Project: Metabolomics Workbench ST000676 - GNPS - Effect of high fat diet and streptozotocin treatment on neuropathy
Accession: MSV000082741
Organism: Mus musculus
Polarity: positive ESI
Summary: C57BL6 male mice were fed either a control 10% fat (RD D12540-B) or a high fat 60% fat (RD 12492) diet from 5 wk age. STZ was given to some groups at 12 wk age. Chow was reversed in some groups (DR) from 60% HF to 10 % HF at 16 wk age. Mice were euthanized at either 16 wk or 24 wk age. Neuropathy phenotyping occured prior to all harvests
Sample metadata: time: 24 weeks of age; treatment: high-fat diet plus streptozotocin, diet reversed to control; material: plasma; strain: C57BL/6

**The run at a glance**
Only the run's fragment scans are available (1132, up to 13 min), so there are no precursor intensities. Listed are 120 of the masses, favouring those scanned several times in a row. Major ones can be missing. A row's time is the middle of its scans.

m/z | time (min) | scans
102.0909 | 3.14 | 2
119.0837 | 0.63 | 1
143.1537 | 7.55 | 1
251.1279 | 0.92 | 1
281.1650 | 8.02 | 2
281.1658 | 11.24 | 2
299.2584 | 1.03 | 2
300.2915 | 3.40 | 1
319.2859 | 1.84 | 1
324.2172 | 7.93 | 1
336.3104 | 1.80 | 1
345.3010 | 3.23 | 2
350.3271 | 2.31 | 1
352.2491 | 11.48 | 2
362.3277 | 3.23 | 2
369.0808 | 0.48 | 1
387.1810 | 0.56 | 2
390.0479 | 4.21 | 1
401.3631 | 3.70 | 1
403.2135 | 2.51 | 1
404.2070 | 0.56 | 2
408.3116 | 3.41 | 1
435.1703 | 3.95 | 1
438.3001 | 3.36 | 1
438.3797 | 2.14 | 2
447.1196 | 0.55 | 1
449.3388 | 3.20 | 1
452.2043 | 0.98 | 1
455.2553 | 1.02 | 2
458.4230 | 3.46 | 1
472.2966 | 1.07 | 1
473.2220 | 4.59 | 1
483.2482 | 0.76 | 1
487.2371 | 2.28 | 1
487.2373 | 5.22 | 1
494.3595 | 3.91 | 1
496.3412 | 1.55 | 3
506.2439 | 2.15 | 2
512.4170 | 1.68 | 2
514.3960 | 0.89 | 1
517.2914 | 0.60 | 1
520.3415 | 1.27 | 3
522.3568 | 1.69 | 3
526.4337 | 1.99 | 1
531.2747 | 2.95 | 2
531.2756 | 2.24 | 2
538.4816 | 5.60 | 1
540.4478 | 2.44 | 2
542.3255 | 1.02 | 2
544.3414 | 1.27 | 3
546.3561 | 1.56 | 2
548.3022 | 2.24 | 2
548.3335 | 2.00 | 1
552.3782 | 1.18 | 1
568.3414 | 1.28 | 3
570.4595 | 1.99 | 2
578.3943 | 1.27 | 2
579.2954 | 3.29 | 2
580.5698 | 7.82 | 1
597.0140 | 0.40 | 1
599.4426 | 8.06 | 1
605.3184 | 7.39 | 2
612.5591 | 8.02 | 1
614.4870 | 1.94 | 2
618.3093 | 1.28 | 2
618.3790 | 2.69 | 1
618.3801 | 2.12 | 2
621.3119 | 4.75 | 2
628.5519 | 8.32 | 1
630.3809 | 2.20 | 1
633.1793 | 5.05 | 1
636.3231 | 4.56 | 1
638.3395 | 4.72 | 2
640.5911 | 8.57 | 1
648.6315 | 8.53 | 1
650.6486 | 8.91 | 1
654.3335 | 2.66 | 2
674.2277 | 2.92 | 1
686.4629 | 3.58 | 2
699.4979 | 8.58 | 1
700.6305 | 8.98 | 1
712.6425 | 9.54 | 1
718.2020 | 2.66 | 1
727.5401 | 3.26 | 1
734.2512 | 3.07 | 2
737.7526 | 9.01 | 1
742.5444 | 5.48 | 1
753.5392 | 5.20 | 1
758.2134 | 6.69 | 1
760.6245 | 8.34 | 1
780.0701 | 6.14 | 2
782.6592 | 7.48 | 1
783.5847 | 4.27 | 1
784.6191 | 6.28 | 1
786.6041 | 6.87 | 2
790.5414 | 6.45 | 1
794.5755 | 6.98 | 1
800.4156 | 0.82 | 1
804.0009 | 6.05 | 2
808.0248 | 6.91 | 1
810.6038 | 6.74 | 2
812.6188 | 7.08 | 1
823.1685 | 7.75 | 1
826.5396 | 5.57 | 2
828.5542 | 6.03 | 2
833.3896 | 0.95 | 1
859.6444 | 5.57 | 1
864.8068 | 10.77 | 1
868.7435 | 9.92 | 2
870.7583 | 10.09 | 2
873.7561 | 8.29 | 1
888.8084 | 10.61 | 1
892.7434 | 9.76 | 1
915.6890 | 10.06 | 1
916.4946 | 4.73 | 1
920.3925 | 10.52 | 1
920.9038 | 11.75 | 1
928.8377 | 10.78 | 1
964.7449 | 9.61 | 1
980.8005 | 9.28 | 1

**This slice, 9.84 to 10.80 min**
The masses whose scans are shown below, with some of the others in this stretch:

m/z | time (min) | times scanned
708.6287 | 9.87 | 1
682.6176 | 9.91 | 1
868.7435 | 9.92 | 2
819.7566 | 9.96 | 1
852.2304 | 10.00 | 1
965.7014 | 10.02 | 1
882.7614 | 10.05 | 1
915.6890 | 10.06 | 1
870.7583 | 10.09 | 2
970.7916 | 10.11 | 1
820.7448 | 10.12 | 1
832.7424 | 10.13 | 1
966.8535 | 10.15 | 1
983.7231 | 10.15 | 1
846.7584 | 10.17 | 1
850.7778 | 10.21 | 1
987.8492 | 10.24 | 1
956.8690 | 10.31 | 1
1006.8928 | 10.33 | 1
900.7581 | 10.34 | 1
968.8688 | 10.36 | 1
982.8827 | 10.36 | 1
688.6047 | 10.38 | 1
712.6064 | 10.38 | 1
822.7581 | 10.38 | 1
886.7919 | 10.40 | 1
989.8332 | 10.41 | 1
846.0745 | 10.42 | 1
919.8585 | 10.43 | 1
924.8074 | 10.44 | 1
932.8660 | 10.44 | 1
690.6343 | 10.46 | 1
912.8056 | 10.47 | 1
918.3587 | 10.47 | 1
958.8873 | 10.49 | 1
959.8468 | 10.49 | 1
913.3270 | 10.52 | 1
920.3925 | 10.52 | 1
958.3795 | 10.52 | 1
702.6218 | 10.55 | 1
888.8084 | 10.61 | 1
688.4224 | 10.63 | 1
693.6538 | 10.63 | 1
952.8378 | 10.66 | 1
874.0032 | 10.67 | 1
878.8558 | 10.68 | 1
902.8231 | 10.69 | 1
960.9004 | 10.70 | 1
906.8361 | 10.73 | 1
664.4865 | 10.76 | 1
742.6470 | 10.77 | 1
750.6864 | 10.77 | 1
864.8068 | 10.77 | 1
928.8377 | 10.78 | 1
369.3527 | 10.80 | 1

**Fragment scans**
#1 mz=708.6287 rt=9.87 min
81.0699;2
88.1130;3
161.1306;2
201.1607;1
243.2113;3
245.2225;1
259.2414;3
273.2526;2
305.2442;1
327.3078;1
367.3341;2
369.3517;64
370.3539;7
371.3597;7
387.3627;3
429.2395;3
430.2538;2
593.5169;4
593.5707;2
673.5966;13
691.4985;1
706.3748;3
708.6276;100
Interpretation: C47H82NO3+; most likely C47H78O3 as [M+NH4]+. No structure assigned.
Peaks: 243.2113: C18H27+ | 259.2414: C19H31+ | 369.3517: C27H45+ | 387.3627: C27H47O+ | 708.6276: precursor
Candidates for C47H78O3 [M+NH4]+, with the chance of each: CCCCCC=CCC=CCC=CCC=CCCCC(=O)OC1CC(O)CC2CCC3C4CCC(C(C)CCCC(C)C)C4(C)CCC3C21C 0.11 | other 0.89

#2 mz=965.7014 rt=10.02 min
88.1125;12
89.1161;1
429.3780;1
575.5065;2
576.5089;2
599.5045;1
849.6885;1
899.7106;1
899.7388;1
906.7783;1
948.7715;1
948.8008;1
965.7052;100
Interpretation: Ion formula probably C61H98KO6+. Another ion of the same compound would help confirm this.

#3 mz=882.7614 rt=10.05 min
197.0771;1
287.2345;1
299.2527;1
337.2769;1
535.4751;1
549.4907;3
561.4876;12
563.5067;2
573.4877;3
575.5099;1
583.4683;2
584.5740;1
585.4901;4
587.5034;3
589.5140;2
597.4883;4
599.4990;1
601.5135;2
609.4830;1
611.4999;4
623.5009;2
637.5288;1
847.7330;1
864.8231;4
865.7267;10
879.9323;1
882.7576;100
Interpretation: The ion is C56H100NO6+. Class: Glycerolipids.
Peaks: 287.2345: C20H31O+ | 561.4876: C36H65O4+ | 573.4877: C37H65O4+ | 583.4683: C38H63O4+ | 584.5740: C40H74NO+ | 585.4901: C38H65O4+ | 587.5034: C38H67O4+ | 589.5140: C38H69O4+ | 597.4883: C39H65O4+ | 599.4990: C39H67O4+ | 601.5135: C39H69O4+ | 609.4830: C40H65O4+ | 611.4999: C40H67O4+ | 623.5009: C41H67O4+ | 865.7267: C56H97O6+ | 882.7576: precursor

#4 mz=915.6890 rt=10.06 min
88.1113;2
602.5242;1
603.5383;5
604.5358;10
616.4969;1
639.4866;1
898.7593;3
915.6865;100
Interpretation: Ion formula probably C57H96KO6+.
Peaks: 639.4866: C43H68KO+ | 915.6865: precursor

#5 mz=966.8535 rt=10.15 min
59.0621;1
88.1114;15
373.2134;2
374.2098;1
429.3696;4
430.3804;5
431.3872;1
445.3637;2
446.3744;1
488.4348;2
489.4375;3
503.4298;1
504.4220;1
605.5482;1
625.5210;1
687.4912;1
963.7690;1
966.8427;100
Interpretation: Ion formula probably C62H112NO6+. This scan alone may not settle the call.
Peaks: 373.2134: C26H29O2+ | 374.2098: C25H28NO2+ | 429.3696: C29H49O2+ | 431.3872: C29H51O2+ | 445.3637: C29H49O3+ | 503.4298: C29H59O6+ | 605.5482: C39H73O4+ | 625.5210: C41H69O4+ | 966.8427: precursor

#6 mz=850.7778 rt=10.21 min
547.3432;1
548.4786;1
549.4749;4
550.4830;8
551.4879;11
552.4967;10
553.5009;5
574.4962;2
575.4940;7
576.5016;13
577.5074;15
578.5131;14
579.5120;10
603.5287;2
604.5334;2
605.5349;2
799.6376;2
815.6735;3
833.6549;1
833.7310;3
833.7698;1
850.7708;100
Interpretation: Ion formula probably C53H102NO6+. What was isolated is the M+2 isotope of that ion.

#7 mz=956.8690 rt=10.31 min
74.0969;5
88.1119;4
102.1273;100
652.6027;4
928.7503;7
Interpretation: Ion formula probably C61H114NO6+.
Peaks: 652.6027: C44H78NO2+

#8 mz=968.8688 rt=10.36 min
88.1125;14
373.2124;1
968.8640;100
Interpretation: Ion formula probably C62H114NO6+. This scan alone may not settle the call.
Peaks: 373.2124: C26H29O2+ | 968.8640: precursor

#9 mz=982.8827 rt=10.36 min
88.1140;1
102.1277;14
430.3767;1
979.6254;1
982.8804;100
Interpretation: Ion formula probably C63H116NO6+. Class: Glycerolipids.

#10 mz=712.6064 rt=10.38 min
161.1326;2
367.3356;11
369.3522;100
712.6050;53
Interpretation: A weak lead: CE 22:7, C49H74O2, [M+NH4]+.
Peaks: 367.3356: C27H43+ | 369.3522: C27H45+ | 712.6050: precursor

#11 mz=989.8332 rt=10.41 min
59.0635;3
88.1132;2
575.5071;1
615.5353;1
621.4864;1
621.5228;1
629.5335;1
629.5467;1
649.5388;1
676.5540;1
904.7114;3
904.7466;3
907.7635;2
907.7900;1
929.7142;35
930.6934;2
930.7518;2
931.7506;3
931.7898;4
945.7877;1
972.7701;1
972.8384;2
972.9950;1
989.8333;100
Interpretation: Ion formula probably C63H109N2O6+. Another ion of the same compound would help confirm this.

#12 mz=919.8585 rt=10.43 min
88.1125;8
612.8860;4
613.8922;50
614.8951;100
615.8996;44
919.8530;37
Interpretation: Ion formula probably C58H112NO6+. What was isolated is the M+1 isotope of that ion.

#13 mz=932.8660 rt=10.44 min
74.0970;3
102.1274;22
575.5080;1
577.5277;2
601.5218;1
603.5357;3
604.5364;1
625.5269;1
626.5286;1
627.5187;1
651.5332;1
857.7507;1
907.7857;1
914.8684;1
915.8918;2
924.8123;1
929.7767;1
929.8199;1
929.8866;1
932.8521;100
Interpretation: Ion formula probably C59H114NO6+.
Peaks: 603.5357: C39H71O4+ | 932.8521: precursor

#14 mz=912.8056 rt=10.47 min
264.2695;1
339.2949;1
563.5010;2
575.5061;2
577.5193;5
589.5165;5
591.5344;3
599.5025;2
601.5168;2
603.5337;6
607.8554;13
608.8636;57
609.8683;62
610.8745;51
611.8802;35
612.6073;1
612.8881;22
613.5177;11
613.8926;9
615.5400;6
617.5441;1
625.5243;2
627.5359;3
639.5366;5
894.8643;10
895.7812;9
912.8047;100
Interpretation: Ion formula probably C58H106NO6+. Some main peaks are unassigned, so the spectrum may be mixed.

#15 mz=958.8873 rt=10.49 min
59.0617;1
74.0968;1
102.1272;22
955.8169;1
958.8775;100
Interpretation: The ion is C61H116NO6+. This scan alone may not settle the call.

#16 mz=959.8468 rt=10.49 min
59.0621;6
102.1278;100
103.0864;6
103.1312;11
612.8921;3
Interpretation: Low-mass fragments fit 103.0864 C4H11N2O+, 102.1278 C6H16N+.

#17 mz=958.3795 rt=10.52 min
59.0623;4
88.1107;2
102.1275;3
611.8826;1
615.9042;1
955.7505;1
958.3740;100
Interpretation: Low-mass fragments fit 102.1275 C6H16N+, 88.1107 C5H14N+.

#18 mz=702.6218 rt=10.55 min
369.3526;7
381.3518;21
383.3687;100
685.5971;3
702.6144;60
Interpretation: [M+NH4]+ of C48H76O2; a weak lead is SE 28:1/20:5, CCC=CCC=CCC=CCC=CCC=CCCCC(=O)OC1CCC2(C)C(=CCC3C2CCC2(C)C(C(C)CCC(C)C(C)C)CCC32)C1 or something close to it.
Peaks: 369.3526: C27H45+ | 381.3518: C28H45+ | 383.3687: C28H47+ | 702.6144: precursor

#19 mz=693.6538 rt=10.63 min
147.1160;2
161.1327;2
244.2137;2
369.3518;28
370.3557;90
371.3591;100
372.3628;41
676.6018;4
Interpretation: Ion formula probably C48H85O2+.

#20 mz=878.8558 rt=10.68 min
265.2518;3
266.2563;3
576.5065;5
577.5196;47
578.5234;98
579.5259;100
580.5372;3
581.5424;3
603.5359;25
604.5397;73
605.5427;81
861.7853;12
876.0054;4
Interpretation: Ion formula probably C56H112NO5+.

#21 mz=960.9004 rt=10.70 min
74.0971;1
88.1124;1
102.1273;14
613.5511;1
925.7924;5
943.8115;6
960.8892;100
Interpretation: Ion formula probably C61H118NO6+.

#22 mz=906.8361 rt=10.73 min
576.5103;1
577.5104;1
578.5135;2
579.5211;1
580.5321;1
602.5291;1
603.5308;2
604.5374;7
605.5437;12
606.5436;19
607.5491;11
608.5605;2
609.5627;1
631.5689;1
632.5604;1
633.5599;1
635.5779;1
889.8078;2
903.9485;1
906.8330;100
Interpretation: Neutral losses: NH3 to 889.8078. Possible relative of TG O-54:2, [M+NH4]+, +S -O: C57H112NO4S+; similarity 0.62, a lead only.

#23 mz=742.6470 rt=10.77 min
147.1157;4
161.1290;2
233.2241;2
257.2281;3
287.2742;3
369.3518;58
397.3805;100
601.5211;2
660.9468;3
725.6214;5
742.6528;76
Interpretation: [M+NH4]+ of C51H80O2; probably SE 29:1/22:6, CCC=CCC=CCC=CCC=CCC=CCC=CCCC(=O)OC1CCC2(C)C(=CCC3C2CCC2(C)C(C(C)CCC(CC)C(C)C)CCC32)C1 or a near isomer.
Peaks: 147.1157: C11H15+ | 369.3518: C27H45+ | 397.3805: C29H49+ | 725.6214: C51H81O2+ | 742.6528: precursor

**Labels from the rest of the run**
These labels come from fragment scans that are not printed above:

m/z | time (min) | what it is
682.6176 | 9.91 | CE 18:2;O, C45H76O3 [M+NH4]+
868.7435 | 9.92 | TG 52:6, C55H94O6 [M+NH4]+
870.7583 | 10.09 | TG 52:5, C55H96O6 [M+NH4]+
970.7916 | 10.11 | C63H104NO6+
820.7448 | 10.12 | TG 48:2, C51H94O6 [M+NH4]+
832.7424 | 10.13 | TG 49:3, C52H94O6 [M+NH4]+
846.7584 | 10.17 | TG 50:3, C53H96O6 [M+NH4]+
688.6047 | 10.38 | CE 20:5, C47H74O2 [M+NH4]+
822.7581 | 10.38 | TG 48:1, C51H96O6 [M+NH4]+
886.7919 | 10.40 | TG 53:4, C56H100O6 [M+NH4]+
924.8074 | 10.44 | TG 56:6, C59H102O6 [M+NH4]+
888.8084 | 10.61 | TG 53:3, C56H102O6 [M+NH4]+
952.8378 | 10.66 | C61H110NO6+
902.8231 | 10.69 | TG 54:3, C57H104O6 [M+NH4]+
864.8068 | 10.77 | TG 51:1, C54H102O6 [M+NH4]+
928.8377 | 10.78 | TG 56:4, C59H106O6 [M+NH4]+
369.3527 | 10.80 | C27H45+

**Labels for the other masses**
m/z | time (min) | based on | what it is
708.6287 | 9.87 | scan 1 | probably C47H78O3 [M+NH4]+
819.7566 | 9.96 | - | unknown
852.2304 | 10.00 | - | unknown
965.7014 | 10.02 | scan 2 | tentatively C61H98KO6+
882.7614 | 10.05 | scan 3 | C56H100NO6+
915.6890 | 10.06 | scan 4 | tentatively C57H96KO6+
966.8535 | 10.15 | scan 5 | tentatively C62H112NO6+
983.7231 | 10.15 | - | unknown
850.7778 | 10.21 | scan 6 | perhaps an isotope peak of C53H102NO6+
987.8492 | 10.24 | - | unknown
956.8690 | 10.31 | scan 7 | tentatively C61H114NO6+
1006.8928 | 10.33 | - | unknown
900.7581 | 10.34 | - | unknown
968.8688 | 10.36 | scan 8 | tentatively C62H114NO6+
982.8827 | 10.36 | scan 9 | tentatively C63H116NO6+
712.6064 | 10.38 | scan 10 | tentatively CE 22:7, C49H74O2 [M+NH4]+
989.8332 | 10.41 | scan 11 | tentatively C63H109N2O6+
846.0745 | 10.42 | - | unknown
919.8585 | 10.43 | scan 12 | perhaps an isotope peak of C58H112NO6+
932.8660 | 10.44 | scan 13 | tentatively C59H114NO6+
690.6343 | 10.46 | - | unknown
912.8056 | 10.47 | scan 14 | tentatively C58H106NO6+ (the spectrum may be mixed)
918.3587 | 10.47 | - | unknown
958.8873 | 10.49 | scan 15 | probably C61H116NO6+
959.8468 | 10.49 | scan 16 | unknown
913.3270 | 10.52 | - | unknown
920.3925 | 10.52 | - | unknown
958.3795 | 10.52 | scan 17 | unknown
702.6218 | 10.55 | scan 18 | tentatively SE 28:1/20:5 or an isomer, C48H76O2 [M+NH4]+
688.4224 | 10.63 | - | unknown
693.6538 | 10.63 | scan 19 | tentatively C48H85O2+
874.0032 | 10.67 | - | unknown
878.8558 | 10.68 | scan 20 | tentatively C56H112NO5+
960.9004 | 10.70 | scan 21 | tentatively C61H118NO6+
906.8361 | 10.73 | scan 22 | unknown
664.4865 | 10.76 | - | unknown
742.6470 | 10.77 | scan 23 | likely SE 29:1/22:6 or an isomer, C51H80O2 [M+NH4]+
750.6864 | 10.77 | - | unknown